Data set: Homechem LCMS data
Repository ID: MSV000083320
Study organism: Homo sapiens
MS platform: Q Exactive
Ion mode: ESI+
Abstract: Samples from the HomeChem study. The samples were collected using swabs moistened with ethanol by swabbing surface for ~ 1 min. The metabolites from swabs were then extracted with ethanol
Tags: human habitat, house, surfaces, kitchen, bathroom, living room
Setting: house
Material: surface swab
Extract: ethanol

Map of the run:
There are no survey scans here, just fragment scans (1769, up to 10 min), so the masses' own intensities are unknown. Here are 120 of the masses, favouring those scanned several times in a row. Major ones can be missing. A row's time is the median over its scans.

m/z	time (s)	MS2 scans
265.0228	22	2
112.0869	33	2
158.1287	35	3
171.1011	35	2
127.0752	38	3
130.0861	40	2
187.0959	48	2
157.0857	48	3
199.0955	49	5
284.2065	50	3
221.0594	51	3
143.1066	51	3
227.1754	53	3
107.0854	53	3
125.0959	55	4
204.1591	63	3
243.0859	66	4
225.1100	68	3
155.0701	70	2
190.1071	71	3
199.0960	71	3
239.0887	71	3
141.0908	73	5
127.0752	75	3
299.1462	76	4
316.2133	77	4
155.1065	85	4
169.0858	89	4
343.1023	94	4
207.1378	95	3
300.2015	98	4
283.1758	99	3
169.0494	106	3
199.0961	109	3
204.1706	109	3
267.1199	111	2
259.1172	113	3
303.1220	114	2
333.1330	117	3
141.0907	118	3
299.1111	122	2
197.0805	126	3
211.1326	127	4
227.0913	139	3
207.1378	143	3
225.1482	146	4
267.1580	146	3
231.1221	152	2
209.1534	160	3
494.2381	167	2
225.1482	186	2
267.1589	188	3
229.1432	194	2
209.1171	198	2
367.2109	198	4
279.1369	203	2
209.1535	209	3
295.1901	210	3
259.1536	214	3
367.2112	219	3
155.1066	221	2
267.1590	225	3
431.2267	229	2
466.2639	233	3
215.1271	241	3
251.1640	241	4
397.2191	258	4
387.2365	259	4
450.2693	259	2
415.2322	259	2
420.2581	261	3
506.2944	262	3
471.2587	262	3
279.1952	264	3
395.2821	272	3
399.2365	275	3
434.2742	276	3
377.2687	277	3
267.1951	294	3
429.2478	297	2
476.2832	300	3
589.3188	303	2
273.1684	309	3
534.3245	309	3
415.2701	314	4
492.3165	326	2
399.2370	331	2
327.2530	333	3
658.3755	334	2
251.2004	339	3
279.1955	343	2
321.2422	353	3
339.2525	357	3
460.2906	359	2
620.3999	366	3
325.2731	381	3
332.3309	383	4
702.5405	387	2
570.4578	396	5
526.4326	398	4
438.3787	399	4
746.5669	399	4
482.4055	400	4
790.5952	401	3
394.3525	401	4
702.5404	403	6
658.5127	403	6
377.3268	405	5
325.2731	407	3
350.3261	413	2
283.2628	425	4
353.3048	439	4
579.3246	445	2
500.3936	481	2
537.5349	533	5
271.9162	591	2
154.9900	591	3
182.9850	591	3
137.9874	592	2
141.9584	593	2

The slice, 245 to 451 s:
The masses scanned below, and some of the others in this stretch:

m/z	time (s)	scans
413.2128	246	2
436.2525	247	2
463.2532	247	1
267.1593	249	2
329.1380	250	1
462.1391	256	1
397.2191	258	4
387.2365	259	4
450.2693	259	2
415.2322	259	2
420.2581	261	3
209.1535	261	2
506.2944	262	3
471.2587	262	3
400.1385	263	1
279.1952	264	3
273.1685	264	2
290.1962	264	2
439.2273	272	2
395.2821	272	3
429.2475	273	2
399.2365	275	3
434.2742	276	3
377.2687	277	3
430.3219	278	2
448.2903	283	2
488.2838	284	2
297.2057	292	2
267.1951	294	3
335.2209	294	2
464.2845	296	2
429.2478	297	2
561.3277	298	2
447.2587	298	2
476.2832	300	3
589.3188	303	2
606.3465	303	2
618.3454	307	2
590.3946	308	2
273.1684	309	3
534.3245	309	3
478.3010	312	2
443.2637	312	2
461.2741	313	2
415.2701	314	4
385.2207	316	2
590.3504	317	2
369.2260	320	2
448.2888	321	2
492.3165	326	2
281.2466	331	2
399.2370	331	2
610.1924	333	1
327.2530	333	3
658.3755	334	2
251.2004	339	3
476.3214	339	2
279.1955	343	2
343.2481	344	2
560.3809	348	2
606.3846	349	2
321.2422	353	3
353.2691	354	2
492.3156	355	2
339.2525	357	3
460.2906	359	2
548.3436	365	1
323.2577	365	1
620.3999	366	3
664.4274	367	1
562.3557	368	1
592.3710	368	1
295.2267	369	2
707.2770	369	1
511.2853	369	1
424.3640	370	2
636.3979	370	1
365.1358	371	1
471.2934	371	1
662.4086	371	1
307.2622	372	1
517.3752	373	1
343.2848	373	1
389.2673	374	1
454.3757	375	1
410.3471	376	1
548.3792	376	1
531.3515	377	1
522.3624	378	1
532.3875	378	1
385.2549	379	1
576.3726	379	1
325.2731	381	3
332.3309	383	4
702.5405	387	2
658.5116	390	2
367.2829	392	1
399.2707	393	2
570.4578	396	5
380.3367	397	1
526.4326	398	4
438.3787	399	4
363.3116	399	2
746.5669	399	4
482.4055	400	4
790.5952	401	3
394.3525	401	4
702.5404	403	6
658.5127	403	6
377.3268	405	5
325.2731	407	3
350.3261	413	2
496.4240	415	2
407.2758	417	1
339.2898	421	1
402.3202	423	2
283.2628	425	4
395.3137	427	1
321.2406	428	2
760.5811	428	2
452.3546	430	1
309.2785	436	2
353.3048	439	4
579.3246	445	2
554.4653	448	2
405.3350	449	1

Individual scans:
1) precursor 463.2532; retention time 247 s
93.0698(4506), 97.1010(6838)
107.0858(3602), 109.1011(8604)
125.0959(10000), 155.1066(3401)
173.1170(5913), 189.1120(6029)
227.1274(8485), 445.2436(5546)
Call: Ion formula probably C22H39O10+. This ion alone may not settle the call. Estimated probability 0.55.
Peak assignments:
445.2436 C22H37O9+ (loss of H2O)
227.1274 C12H19O4+
189.1120 C9H17O4+
173.1170 C9H17O3+
155.1066 C9H15O2+
109.1011 C8H13+
107.0858 C8H11+
97.1010 C7H13+
93.0698 C7H9+

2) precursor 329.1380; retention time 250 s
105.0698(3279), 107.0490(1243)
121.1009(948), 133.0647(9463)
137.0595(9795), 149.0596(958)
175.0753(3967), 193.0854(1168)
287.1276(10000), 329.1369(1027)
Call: The ion is C19H21O5+. Estimated probability 1.00. Likely class: Organooxygen compounds.
Peak assignments:
329.1369 precursor
287.1276 C17H19O4+ (loss of C2H2O)
193.0854 C11H13O3+
175.0753 C11H11O2+
149.0596 C9H9O2+
137.0595 C8H9O2+
133.0647 C9H9O+
107.0490 C7H7O+
105.0698 C8H9+

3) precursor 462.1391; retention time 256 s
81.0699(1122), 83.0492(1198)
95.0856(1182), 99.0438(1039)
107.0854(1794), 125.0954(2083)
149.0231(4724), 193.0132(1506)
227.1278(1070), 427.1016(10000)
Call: C22H24NO10+; most likely C22H20O10 as [M+NH4]+. No structure assigned. Estimated probability 0.96.
Peak assignments:
427.1016 C22H19O9+ (loss of H2O + NH3)
227.1278 C12H19O4+
193.0132 C9H5O5+
149.0231 C8H5O3+
107.0854 C8H11+
99.0438 C5H7O2+
95.0856 C7H11+
83.0492 C5H7O+
81.0699 C6H9+

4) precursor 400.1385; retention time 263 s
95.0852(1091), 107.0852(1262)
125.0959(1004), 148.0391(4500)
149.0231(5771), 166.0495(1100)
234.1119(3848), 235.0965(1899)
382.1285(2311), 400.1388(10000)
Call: C21H22NO7+; most likely C21H21NO7 as [M+H]+. No structure assigned. Estimated probability 0.83.
Peak assignments:
400.1388 precursor
382.1285 C21H20NO6+ (loss of H2O)
235.0965 C13H15O4+
234.1119 C13H16NO3+
166.0495 C8H8NO3+
149.0231 C8H5O3+
148.0391 C8H6NO2+
107.0852 C8H11+
95.0852 C7H11+

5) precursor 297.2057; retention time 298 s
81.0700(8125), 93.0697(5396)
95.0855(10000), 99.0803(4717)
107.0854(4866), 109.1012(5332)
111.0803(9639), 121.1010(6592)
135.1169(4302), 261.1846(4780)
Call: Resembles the [M+H-H2O]+ spectrum of FA 18:2;O3 (m/z 311.2217); the precursor differs by -CH2. 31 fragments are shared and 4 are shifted. Ion formula C17H29O4+. The formula is firmer than the structure.
Peak assignments:
261.1846 C17H25O2+ (loss of 2 H2O)
135.1169 C10H15+
111.0803 C7H11O+
109.1012 C8H13+
107.0854 C8H11+
95.0855 C7H11+
93.0697 C7H9+
81.0700 C6H9+

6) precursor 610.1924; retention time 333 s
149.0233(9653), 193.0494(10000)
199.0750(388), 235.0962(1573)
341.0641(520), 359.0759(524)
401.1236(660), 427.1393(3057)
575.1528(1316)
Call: C31H32NO12+; most likely C31H28O12 as [M+NH4]+. No structure assigned. Estimated probability 0.94.
Peak assignments:
575.1528 C31H27O11+ (loss of H2O + NH3)
427.1393 C23H23O8+
401.1236 C21H21O8+
359.0759 C18H15O8+
341.0641 C18H13O7+
235.0962 C13H15O4+
193.0494 C10H9O4+
149.0233 C8H5O3+

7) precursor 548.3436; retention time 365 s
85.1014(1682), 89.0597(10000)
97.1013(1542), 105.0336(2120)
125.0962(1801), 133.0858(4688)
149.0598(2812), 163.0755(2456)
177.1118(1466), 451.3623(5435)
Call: Tentatively CCCCCCCCCCCCOCCOCCOCCOCCOCCOCCOS(=O)(=O)O or a related isomer (C24H50O10S, [M+NH4]+). Estimated probability 0.55.
Peak assignments:
451.3623 C24H51O7+ (loss of H3NO3S)
177.1118 C8H17O4+
163.0755 C10H11O2+
149.0598 C9H9O2+
133.0858 C6H13O3+
105.0336 C7H5O+
97.1013 C7H13+
89.0597 C4H9O2+
85.1014 C6H13+

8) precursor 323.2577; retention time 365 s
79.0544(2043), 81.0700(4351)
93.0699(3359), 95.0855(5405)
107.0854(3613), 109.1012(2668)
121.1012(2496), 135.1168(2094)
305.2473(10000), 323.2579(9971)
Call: C20H35O3+; most likely C20H34O3 as [M+H]+. No structure assigned. Estimated probability 0.84.
Peak assignments:
323.2579 precursor
305.2473 C20H33O2+ (loss of H2O)
135.1168 C10H15+
109.1012 C8H13+
107.0854 C8H11+
95.0855 C7H11+
93.0699 C7H9+
81.0700 C6H9+
79.0544 C6H7+
Structure candidates for C20H34O3 [M+H]+, most likely first:
CCCc1oc(CCCCCCCCCCC(=O)O)c(C)c1C, p=24%
something else, p=76%

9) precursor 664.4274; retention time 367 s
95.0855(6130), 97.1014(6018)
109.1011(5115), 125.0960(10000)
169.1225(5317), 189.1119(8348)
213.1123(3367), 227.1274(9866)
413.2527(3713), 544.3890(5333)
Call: C30H66NO12S+; most likely C30H62O12S as [M+NH4]+. No structure assigned. A better scan would help confirm this. Estimated probability 0.71.
Peak assignments:
227.1274 C12H19O4+
213.1123 C11H17O4+
189.1119 C9H17O4+
169.1225 C10H17O2+
109.1011 C8H13+
97.1014 C7H13+
95.0855 C7H11+
Structure candidates for C30H62O12S [M+NH4]+, most likely first:
CCCCCCCCCCCCCCOCCOCCOCCOCCOCCOCCOCCOCCOS(=O)(=O)O, p=42%
something else, p=58%

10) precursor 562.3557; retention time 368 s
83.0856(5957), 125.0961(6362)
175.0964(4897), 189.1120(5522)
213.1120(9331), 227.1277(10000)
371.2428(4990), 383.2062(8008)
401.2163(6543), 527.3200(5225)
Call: Ion formula probably C28H52NO10+.
Peak assignments:
527.3200 C28H47O9+ (loss of H2O + NH3)
401.2163 C20H33O8+
371.2428 C20H35O6+
227.1277 C12H19O4+
213.1120 C11H17O4+
189.1120 C9H17O4+
175.0964 C8H15O4+
83.0856 C6H11+

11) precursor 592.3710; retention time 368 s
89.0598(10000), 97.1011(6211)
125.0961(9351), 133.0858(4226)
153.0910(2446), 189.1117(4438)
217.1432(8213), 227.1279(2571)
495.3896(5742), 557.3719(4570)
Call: C26H58NO11S+; most likely C26H54O11S as [M+NH4]+. No structure assigned. Estimated probability 0.76.
Peak assignments:
495.3896 C26H55O8+ (loss of H3NO3S)
227.1279 C12H19O4+
217.1432 C11H21O4+
189.1117 C9H17O4+
153.0910 C9H13O2+
133.0858 C6H13O3+
97.1011 C7H13+
89.0598 C4H9O2+
Structure candidates for C26H54O11S [M+NH4]+, most likely first:
CCCCCCCCCCCCOCCOCCOCCOCCOCCOCCOCCOS(=O)(=O)O, p=47%
something else, p=53%

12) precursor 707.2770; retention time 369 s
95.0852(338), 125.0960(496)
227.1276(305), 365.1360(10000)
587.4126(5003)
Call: Ion formula probably C40H44NaO10+. A better scan would help confirm this. Estimated probability 0.75.

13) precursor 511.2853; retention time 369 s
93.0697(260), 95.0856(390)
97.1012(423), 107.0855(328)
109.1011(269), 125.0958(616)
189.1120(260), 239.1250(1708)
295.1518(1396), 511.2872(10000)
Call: C25H44NaO9+; most likely C25H44O9 as [M+Na]+. No structure assigned. This ion alone may not settle the call. Estimated probability 0.74.
Peak assignments:
511.2872 precursor
295.1518 C14H24NaO5+
239.1250 C11H20NaO4+
189.1120 C9H17O4+
109.1011 C8H13+
107.0855 C8H11+
97.1012 C7H13+
95.0856 C7H11+
93.0697 C7H9+

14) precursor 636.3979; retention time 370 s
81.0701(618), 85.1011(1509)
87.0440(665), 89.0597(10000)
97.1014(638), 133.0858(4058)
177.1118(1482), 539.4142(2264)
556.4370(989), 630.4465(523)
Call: Tentatively CCCCCCCCCCCCOCCOCCOCCOCCOCCOCCOCCOCCOS(=O)(=O)O or a related isomer (C28H58O12S, [M+NH4]+). Estimated probability 0.70.
Peak assignments:
539.4142 C28H59O9+ (loss of H3NO3S)
177.1118 C8H17O4+
133.0858 C6H13O3+
97.1014 C7H13+
89.0597 C4H9O2+
87.0440 C4H7O2+
85.1011 C6H13+
81.0701 C6H9+

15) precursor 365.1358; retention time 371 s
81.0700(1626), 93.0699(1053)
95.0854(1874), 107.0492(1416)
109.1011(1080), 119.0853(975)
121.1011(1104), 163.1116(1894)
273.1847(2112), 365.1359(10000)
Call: C20H22NaO5+; most likely C20H22O5 as [M+Na]+. No structure assigned. Estimated probability 0.83.
Peak assignments:
365.1359 precursor
163.1116 C11H15O+
119.0853 C9H11+
109.1011 C8H13+
107.0492 C7H7O+
95.0854 C7H11+
93.0699 C7H9+
81.0700 C6H9+

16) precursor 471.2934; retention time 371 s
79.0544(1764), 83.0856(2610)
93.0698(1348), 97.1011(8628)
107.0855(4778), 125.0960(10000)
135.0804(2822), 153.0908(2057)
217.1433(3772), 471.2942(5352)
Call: Comes out with scan 13, and the two masses fit one molecule, C25H44O9, as [M+Na]+ there and [M+H-H2O]+ here. The ion is then C25H43O8+.
Peak assignments:
471.2942 precursor
217.1433 C11H21O4+
153.0908 C9H13O2+
107.0855 C8H11+
97.1011 C7H13+
93.0698 C7H9+
83.0856 C6H11+
79.0544 C6H7+

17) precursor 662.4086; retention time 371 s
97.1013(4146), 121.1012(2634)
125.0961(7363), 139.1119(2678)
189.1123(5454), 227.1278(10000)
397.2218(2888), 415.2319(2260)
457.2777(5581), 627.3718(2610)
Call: Ion formula probably C33H60NO12+.
Peak assignments:
627.3718 C33H55O11+ (loss of H2O + NH3)
457.2777 C24H41O8+
415.2319 C21H35O8+
397.2218 C21H33O7+
227.1278 C12H19O4+
189.1123 C9H17O4+
139.1119 C9H15O+
97.1013 C7H13+

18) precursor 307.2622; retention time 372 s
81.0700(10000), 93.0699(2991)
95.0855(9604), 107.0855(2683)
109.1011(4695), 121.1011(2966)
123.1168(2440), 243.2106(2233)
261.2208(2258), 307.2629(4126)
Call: C20H35O2+; most likely C20H34O2 as [M+H]+. No structure assigned. Estimated probability 0.96.
Peak assignments:
307.2629 precursor
261.2208 C18H29O+ (loss of C2H6O)
243.2106 C18H27+
123.1168 C9H15+
109.1011 C8H13+
107.0855 C8H11+
95.0855 C7H11+
93.0699 C7H9+
81.0700 C6H9+

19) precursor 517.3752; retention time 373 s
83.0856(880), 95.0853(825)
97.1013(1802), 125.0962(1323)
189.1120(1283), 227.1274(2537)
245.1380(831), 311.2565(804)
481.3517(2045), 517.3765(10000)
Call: Ion formula probably C28H53O8+. Estimated probability 0.51.
Peak assignments:
517.3765 precursor
481.3517 C28H49O6+ (loss of 2 H2O)
311.2565 C19H35O3+
245.1380 C12H21O5+
227.1274 C12H19O4+
189.1120 C9H17O4+
97.1013 C7H13+
95.0853 C7H11+
83.0856 C6H11+

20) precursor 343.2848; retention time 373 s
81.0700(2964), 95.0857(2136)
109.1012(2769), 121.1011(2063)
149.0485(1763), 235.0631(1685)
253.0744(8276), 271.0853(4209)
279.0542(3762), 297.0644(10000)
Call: Ion formula probably C20H39O4+. Some main peaks are unassigned, so the spectrum may be mixed.

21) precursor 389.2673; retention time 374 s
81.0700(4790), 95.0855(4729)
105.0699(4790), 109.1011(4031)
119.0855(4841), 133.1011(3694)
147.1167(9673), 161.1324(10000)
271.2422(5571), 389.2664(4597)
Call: Ion formula probably C24H37O4+. Estimated probability 0.70.
Peak assignments:
389.2664 precursor
271.2422 C20H31+
161.1324 C12H17+
147.1167 C11H15+
133.1011 C10H13+
119.0855 C9H11+
109.1011 C8H13+
105.0699 C8H9+
95.0855 C7H11+
81.0700 C6H9+

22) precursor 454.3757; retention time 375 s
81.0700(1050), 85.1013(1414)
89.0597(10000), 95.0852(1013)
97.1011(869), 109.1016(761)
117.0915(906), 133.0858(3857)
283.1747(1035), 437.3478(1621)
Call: Tentatively CCCCCCCCCCCOCCOCCOCCOCCOCCOCCO or a related isomer (C23H48O7, [M+NH4]+). Estimated probability 0.63. Likely class: Organooxygen compounds.
Peak assignments:
437.3478 C23H49O7+ (loss of NH3)
283.1747 C12H27O7+
133.0858 C6H13O3+
117.0915 C6H13O2+
109.1016 C8H13+
97.1011 C7H13+
95.0852 C7H11+
89.0597 C4H9O2+
85.1013 C6H13+
81.0700 C6H9+

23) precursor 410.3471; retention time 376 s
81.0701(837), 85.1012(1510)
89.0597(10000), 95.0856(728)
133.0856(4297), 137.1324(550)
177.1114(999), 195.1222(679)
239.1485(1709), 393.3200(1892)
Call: Tentatively 2-[2-[2-[2-(2-undecoxyethoxy)ethoxy]ethoxy]ethoxy]ethanol, CCCCCCCCCCCOCCOCCOCCOCCOCCO or a related isomer (C21H44O6, [M+NH4]+). Estimated probability 0.64.
Peak assignments:
393.3200 C21H45O6+ (loss of NH3)
239.1485 C10H23O6+
195.1222 C8H19O5+
137.1324 C10H17+
95.0856 C7H11+
85.1012 C6H13+
81.0701 C6H9+

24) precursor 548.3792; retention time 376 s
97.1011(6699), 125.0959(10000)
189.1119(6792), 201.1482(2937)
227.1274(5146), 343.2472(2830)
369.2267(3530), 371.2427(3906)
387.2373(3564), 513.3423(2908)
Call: Ion formula probably C28H54NO9+.
Peak assignments:
513.3423 C28H49O8+ (loss of H2O + NH3)
387.2373 C20H35O7+
371.2427 C20H35O6+
343.2472 C19H35O5+
227.1274 C12H19O4+
201.1482 C11H21O3+
189.1119 C9H17O4+
97.1011 C7H13+

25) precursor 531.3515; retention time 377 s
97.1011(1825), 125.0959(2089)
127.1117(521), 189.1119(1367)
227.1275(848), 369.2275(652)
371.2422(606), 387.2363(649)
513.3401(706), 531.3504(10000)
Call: Ion formula probably C28H51O9+.
Peak assignments:
531.3504 precursor
513.3401 C28H49O8+ (loss of H2O)
387.2363 C20H35O7+
371.2422 C20H35O6+
369.2275 C20H33O6+
227.1275 C12H19O4+
189.1119 C9H17O4+
127.1117 C8H15O+
97.1011 C7H13+

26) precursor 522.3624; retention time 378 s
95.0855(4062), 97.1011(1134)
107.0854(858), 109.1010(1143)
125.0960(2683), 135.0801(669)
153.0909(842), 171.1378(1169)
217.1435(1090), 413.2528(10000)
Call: Ion formula probably C26H52NO9+. Estimated probability 0.53.
Peak assignments:
217.1435 C11H21O4+
171.1378 C10H19O2+
153.0909 C9H13O2+
109.1010 C8H13+
107.0854 C8H11+
97.1011 C7H13+
95.0855 C7H11+

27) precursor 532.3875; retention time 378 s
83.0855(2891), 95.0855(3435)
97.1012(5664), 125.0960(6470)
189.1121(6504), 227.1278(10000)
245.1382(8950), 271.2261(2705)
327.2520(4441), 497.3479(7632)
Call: Ion formula probably C28H54NO8+.
Peak assignments:
497.3479 C28H49O7+ (loss of H2O + NH3)
327.2520 C19H35O4+
271.2261 C16H31O3+
245.1382 C12H21O5+
227.1278 C12H19O4+
189.1121 C9H17O4+
97.1012 C7H13+
95.0855 C7H11+
83.0855 C6H11+

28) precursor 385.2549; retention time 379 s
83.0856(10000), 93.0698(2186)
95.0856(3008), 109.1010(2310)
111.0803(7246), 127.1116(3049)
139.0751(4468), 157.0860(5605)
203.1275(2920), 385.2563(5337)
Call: Fragments with one fitting formula: 157.0860 C8H13O3+, 109.1010 C8H13+, 95.0856 C7H11+, 93.0698 C7H9+, 83.0856 C6H11+. No formula scored well. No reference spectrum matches.

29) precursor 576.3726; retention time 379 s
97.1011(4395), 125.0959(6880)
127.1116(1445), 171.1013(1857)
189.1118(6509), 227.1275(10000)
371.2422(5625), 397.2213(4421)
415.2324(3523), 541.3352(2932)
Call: Ion formula probably C29H54NO10+.
Peak assignments:
541.3352 C29H49O9+ (loss of H2O + NH3)
415.2324 C21H35O8+
371.2422 C20H35O6+
227.1275 C12H19O4+
189.1118 C9H17O4+
171.1013 C9H15O3+
127.1116 C8H15O+
97.1011 C7H13+

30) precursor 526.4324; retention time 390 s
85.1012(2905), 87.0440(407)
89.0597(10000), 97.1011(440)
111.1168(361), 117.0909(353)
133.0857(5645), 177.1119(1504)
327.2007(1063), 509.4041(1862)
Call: C27H60NO8+; most likely C27H56O8 as [M+NH4]+. No structure assigned. Estimated probability 0.96.
Peak assignments:
509.4041 C27H57O8+ (loss of NH3)
327.2007 C14H31O8+
97.1011 C7H13+
87.0440 C4H7O2+
85.1012 C6H13+
Structure candidates for C27H56O8 [M+NH4]+, most likely first:
CCCCCCCCCCCCCOCCOCCOCCOCCOCCOCCOCCO, p=19%
CCCCCCCCCCCC(C)OCCOCCOCCOCCOCCOCCOCCO (in silico), p=10%
something else, p=71%

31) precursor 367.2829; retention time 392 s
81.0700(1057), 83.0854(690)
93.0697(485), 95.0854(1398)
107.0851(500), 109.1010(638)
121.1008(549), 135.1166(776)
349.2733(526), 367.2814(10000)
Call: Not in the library, but it fragments like FA 20:2 offset by +58.0055 = +C2H2O2. 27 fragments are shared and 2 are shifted. So [M+H]+ of C22H38O4. Treat the relationship as a lead only.
Peak assignments:
367.2814 precursor
349.2733 C22H37O3+ (loss of H2O)
135.1166 C10H15+
109.1010 C8H13+
107.0851 C8H11+
95.0854 C7H11+
93.0697 C7H9+
83.0854 C6H11+
81.0700 C6H9+

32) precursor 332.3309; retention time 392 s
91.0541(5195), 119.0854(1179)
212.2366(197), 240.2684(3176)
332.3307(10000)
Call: The ion is C23H42N+. Estimated probability 1.00. Likely class: Benzene and substituted derivatives.
Peak assignments:
332.3307 precursor
240.2684 C16H34N+ (loss of C7H8)
119.0854 C9H11+
91.0541 C7H7+

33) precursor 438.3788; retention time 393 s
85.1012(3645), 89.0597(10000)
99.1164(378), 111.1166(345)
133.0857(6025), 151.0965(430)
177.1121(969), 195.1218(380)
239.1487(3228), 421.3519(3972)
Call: C23H52NO6+; most likely C23H48O6 as [M+NH4]+. No structure assigned. Estimated probability 0.99.
Peak assignments:
421.3519 C23H49O6+ (loss of NH3)
239.1487 C10H23O6+
151.0965 C6H15O4+
85.1012 C6H13+

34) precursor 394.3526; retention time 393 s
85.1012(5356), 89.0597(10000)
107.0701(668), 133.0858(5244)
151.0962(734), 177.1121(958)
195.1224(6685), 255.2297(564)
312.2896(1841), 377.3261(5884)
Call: C21H48NO5+; most likely C21H44O5 as [M+NH4]+. No structure assigned. Estimated probability 0.98.
Peak assignments:
377.3261 C21H45O5+ (loss of NH3)
312.2896 C19H38NO2+
195.1224 C8H19O5+
151.0962 C6H15O4+
107.0701 C4H11O3+
85.1012 C6H13+
Structure candidates for C21H44O5 [M+NH4]+, most likely first:
2-[2-[2-(2-tridecoxyethoxy)ethoxy]ethoxy]ethanol, CCCCCCCCCCCCCOCCOCCOCCOCCO, p=39%
2-[2-[2-[2-(11-methyldodecoxy)ethoxy]ethoxy]ethoxy]ethanol, CC(C)CCCCCCCCCCOCCOCCOCCOCCO, p=11%
CCCCCCCCCC(C)CCOCCOCCOCCOCCO (in silico), p=3%
something else, p=47%

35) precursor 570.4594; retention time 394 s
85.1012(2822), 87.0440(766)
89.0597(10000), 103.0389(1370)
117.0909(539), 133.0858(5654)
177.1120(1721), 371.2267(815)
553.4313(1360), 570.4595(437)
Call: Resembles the [M+NH4]+ spectrum of Polidocanol (CCCCCCCCCCCCOCCOCCOCCOCCOCCOCCOCCOCCOCCO, m/z 600.4681); the precursor differs by -CH2O. (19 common, 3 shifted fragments) Ion C29H64NO9+, neutral C29H60O9. Treat the relationship as a lead only.
Peak assignments:
570.4595 precursor
553.4313 C29H61O9+ (loss of NH3)
371.2267 C16H35O9+
177.1120 C8H17O4+
133.0858 C6H13O3+
117.0909 C6H13O2+
89.0597 C4H9O2+
87.0440 C4H7O2+
85.1012 C6H13+

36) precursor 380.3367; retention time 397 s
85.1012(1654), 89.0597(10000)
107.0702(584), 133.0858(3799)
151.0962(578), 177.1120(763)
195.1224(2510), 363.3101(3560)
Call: Likely 3,6,9,12-Tetraoxatetracosan-1-ol, CCCCCCCCCCCCOCCOCCOCCOCCO or a close isomer (C20H42O5, [M+NH4]+). Estimated probability 0.83.
Peak assignments:
363.3101 C20H43O5+ (loss of NH3)
195.1224 C8H19O5+
151.0962 C6H15O4+
107.0702 C4H11O3+
85.1012 C6H13+

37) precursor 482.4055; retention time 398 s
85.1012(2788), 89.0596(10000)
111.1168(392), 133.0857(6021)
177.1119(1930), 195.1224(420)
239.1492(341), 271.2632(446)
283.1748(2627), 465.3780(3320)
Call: C25H56NO7+; most likely C25H52O7 as [M+NH4]+. No structure assigned. Estimated probability 0.99.
Peak assignments:
465.3780 C25H53O7+ (loss of NH3)
283.1748 C12H27O7+
195.1224 C8H19O5+
85.1012 C6H13+

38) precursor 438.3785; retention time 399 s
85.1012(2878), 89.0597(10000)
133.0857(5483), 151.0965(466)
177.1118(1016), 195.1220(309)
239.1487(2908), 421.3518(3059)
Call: C23H52NO6+; most likely C23H48O6 as [M+NH4]+. No structure assigned. Estimated probability 0.99.
Peak assignments:
421.3518 C23H49O6+ (loss of NH3)
239.1487 C10H23O6+
151.0965 C6H15O4+
85.1012 C6H13+

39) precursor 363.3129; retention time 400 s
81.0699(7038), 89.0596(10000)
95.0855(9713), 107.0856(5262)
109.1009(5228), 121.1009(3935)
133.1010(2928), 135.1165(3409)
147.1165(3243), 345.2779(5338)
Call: Elutes with scan 36, and together they fit one molecule, C20H42O5, as [M+NH4]+ there and [M+H]+ here. So this ion is probably C20H43O5+.
Peak assignments:
147.1165 C11H15+
135.1165 C10H15+
133.1010 C10H13+
109.1009 C8H13+
107.0856 C8H11+
95.0855 C7H11+
81.0699 C6H9+

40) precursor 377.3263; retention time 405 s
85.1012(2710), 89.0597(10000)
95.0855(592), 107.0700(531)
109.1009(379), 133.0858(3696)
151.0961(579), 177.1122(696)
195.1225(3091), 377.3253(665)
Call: This mass peaks at the same time as that of scan 34, and the two masses fit one molecule, C21H44O5, as [M+NH4]+ there and [M+H]+ here. Tentatively 2-[2-[2-(2-tridecoxyethoxy)ethoxy]ethoxy]ethanol, CCCCCCCCCCCCCOCCOCCOCCOCCO or a related isomer (C21H44O5, [M+H]+). Estimated probability 0.62.
Peak assignments:
377.3253 precursor
195.1225 C8H19O5+
151.0961 C6H15O4+
107.0700 C4H11O3+
95.0855 C7H11+
85.1012 C6H13+

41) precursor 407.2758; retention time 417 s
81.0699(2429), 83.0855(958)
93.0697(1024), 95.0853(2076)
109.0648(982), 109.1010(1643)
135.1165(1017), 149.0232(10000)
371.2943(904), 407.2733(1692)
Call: C24H39O5+; most likely C24H38O5 as [M+H]+. No structure assigned. Estimated probability 0.93.
Peak assignments:
149.0232 C8H5O3+
135.1165 C10H15+
109.1010 C8H13+
109.0648 C7H9O+
95.0853 C7H11+
93.0697 C7H9+
83.0855 C6H11+
81.0699 C6H9+

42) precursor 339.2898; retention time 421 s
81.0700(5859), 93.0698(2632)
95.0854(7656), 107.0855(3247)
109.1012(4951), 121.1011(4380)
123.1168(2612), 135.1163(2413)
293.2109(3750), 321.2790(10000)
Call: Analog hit: FA 20:2 | [M+H]+ | delta +30.0106 | +CH2O. 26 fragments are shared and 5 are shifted. Formula C21H38O3, [M+H]+. The formula is firmer than the structure.
Peak assignments:
321.2790 C21H37O2+ (loss of H2O)
135.1163 C10H15+
123.1168 C9H15+
109.1012 C8H13+
107.0855 C8H11+
95.0854 C7H11+
93.0698 C7H9+
81.0700 C6H9+

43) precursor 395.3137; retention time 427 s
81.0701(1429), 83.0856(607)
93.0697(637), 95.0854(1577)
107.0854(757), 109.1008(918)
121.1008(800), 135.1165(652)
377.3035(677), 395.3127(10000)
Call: The ion is C24H43O4+. Estimated probability 0.95.
Peak assignments:
395.3127 precursor
377.3035 C24H41O3+ (loss of H2O)
135.1165 C10H15+
109.1008 C8H13+
107.0854 C8H11+
95.0854 C7H11+
93.0697 C7H9+
83.0856 C6H11+
81.0701 C6H9+

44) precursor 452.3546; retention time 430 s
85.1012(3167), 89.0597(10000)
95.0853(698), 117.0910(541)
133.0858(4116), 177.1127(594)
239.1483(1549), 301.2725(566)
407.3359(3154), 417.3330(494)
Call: C23H50NO7+; most likely C23H46O7 as [M+NH4]+. No structure assigned. Estimated probability 0.92. Likely class: Carboxylic acids and derivatives.
Peak assignments:
407.3359 C22H47O6+ (loss of CH3NO)
301.2725 C18H37O3+
239.1483 C10H23O6+
177.1127 C8H17O4+
133.0858 C6H13O3+
117.0910 C6H13O2+
95.0853 C7H11+
89.0597 C4H9O2+
85.1012 C6H13+
Structure candidates for C23H46O7 [M+NH4]+, most likely first:
C=CCCCCCCCCCOCCOCCOCCOCCOCCOCCO, p=8%
CCCCCCCCCCCCOCCOCCOCCOCCOCCOC=O (in silico), p=8%
something else, p=84%

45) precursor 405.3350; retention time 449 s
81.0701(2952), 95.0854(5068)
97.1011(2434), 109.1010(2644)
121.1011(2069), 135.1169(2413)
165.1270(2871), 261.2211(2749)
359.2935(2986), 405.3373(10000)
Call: Ion C26H45O3+; neutral C26H44O3, RDBE 5; structure open.
Peak assignments:
405.3373 precursor
359.2935 C24H39O2+ (loss of C2H6O)
261.2211 C18H29O+
165.1270 C11H17O+
135.1169 C10H15+
109.1010 C8H13+
97.1011 C7H13+
95.0854 C7H11+
81.0701 C6H9+

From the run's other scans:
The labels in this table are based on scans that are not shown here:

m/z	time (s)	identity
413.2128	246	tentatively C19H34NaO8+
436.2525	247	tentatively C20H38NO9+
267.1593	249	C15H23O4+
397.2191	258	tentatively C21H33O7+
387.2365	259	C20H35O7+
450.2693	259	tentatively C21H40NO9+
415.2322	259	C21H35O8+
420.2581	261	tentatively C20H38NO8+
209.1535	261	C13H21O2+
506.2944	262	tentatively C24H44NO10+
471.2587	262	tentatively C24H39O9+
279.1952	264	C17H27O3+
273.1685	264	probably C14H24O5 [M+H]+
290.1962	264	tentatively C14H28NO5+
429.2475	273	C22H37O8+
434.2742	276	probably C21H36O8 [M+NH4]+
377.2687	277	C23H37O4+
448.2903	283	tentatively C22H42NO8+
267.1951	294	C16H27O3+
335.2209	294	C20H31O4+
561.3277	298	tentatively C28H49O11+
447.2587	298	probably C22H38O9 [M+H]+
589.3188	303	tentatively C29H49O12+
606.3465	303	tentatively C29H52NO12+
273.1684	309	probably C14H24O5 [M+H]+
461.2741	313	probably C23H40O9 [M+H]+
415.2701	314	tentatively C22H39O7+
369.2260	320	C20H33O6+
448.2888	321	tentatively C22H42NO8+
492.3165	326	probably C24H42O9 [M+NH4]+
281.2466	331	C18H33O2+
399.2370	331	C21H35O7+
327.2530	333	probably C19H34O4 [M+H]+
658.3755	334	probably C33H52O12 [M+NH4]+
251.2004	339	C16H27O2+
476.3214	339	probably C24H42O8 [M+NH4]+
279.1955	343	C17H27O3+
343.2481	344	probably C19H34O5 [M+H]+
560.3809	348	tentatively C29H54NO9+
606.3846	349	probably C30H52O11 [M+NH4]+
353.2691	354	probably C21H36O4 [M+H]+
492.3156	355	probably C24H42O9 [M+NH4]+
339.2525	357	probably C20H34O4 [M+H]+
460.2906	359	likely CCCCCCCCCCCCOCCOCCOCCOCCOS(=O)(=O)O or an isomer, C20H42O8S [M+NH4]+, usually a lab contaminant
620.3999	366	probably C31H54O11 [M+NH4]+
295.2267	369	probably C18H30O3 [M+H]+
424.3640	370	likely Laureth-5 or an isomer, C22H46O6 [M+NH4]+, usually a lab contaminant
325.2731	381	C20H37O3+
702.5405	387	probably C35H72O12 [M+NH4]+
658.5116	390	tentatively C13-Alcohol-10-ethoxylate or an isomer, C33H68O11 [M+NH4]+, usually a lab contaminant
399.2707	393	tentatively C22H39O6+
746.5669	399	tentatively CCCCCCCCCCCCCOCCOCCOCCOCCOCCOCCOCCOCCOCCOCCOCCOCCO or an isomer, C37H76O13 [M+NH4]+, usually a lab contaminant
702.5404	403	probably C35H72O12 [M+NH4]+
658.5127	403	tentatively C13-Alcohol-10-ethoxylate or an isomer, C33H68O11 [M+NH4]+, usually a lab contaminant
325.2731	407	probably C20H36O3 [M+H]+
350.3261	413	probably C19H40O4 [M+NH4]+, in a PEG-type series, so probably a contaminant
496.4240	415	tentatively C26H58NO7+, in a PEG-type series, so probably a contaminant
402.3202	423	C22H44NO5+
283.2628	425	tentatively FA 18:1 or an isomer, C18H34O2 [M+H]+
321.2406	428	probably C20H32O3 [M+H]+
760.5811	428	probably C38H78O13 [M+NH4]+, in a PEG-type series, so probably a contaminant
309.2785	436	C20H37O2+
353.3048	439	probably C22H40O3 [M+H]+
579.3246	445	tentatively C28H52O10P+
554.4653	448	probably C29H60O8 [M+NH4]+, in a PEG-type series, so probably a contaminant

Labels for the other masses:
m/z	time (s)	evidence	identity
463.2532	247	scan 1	tentatively C22H39O10+
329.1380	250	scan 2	C19H21O5+
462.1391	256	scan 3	probably C22H20O10 [M+NH4]+
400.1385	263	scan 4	probably C21H21NO7 [M+H]+
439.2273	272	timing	probably [M+Na]+ of the molecule that gives 434.2742 (C21H36O8)
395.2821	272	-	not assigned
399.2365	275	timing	probably [M+H-H2O]+ of the molecule that gives 434.2742 (C21H36O8)
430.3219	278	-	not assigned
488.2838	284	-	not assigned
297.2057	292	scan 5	C17H29O4+
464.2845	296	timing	probably [M+NH4]+ of the molecule that gives 447.2587 (C22H38O9)
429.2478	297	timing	probably [M+H-H2O]+ of the molecule that gives 447.2587 (C22H38O9)
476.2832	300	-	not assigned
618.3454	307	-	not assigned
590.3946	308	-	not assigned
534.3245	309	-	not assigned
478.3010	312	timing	probably [M+NH4]+ of the molecule that gives 461.2741 (C23H40O9)
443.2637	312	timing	probably [M+H-H2O]+ of the molecule that gives 461.2741 (C23H40O9)
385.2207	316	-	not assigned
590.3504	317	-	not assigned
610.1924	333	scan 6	probably C31H28O12 [M+NH4]+
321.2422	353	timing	probably [M+H-H2O]+ of the molecule that gives 339.2525 (C20H34O4)
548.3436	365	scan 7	tentatively CCCCCCCCCCCCOCCOCCOCCOCCOCCOCCOS(=O)(=O)O or an isomer, C24H50O10S [M+NH4]+, usually a lab contaminant
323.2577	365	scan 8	probably C20H34O3 [M+H]+
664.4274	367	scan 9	probably C30H62O12S [M+NH4]+
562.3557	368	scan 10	tentatively C28H52NO10+
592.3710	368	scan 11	probably C26H54O11S [M+NH4]+, in a PEG-type series, so probably a contaminant
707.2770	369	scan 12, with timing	probably [2M+Na]+ of the molecule that gives 365.1358 (C20H22O5)
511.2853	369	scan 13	probably C25H44O9 [M+Na]+
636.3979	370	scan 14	tentatively CCCCCCCCCCCCOCCOCCOCCOCCOCCOCCOCCOCCOS(=O)(=O)O or an isomer, C28H58O12S [M+NH4]+, usually a lab contaminant
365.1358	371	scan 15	probably C20H22O5 [M+Na]+
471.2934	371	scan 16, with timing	probably [M+H-H2O]+ of the molecule that gives 511.2853 (C25H44O9)
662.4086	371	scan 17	tentatively C33H60NO12+
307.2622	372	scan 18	probably C20H34O2 [M+H]+
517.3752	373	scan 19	tentatively C28H53O8+
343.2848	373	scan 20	tentatively C20H39O4+ (the spectrum may be mixed)
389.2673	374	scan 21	tentatively C24H37O4+
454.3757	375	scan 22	tentatively CCCCCCCCCCCOCCOCCOCCOCCOCCOCCO or an isomer, C23H48O7 [M+NH4]+, usually a lab contaminant
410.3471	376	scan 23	tentatively 2-[2-[2-[2-(2-undecoxyethoxy)ethoxy]ethoxy]ethoxy]ethanol or an isomer, C21H44O6 [M+NH4]+, usually a lab contaminant
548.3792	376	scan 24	tentatively C28H54NO9+
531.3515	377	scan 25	tentatively C28H51O9+
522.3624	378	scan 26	tentatively C26H52NO9+
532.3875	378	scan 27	tentatively C28H54NO8+
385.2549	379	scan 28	not assigned
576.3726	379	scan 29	tentatively C29H54NO10+
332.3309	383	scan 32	C23H42N+
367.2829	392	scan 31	probably C22H38O4 [M+H]+
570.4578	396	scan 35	probably C29H60O9 [M+NH4]+, in a PEG-type series, so probably a contaminant
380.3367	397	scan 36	likely 3,6,9,12-Tetraoxatetracosan-1-ol or an isomer, C20H42O5 [M+NH4]+, usually a lab contaminant
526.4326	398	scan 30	probably C27H56O8 [M+NH4]+, in a PEG-type series, so probably a contaminant
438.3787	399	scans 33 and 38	probably C23H48O6 [M+NH4]+, in a PEG-type series, so probably a contaminant
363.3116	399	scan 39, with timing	probably [M+H]+ of the molecule that gives 380.3367 (likely 3,6,9,12-Tetraoxatetracosan-1-ol or an isomer), usually a lab contaminant
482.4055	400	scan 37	probably C25H52O7 [M+NH4]+, in a PEG-type series, so probably a contaminant
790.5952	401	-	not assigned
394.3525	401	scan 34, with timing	probably [M+NH4]+ of the molecule that gives 377.3268 (C21H44O5), usually a lab contaminant
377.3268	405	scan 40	tentatively 2-[2-[2-(2-tridecoxyethoxy)ethoxy]ethoxy]ethanol or an isomer, C21H44O5 [M+H]+, usually a lab contaminant
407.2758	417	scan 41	probably C24H38O5 [M+H]+
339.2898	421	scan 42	probably C21H38O3 [M+H]+
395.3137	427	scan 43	C24H43O4+
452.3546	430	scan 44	probably C23H46O7 [M+NH4]+
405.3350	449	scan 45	C26H45O3+

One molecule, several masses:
- At 276 s, 3 masses probably come from one molecule, C21H36O8: 434.2742 [M+NH4]+, 439.2273 [M+Na]+ and 399.2365 [M+H-H2O]+.
- At 298 s, 3 masses probably come from one molecule, C22H38O9: 447.2587 [M+H]+, 464.2845 [M+NH4]+ and 429.2478 [M+H-H2O]+.
- At 313 s, 3 masses probably come from one molecule, C23H40O9: 461.2741 [M+H]+, 478.3010 [M+NH4]+ and 443.2637 [M+H-H2O]+.
- At 357 s, 2 masses probably come from one molecule, C20H34O4: 339.2525 [M+H]+ and 321.2422 [M+H-H2O]+.
- At 369 s, 2 masses probably come from one molecule, C25H44O9: 511.2853 [M+Na]+ and 471.2934 [M+H-H2O]+.
- At 371 s, 2 masses probably come from one molecule, C20H22O5: 365.1358 [M+Na]+ and 707.2770 [2M+Na]+.
- At 397 s, 2 masses probably come from one molecule, likely 3,6,9,12-Tetraoxatetracosan-1-ol or an isomer (C20H42O5), usually a lab contaminant: 380.3367 [M+NH4]+ and 363.3116 [M+H]+.
- At 405 s, 2 masses probably come from one molecule, tentatively 2-[2-[2-(2-tridecoxyethoxy)ethoxy]ethoxy]ethanol or an isomer (C21H44O5), usually a lab contaminant: 377.3268 [M+H]+ and 394.3525 [M+NH4]+.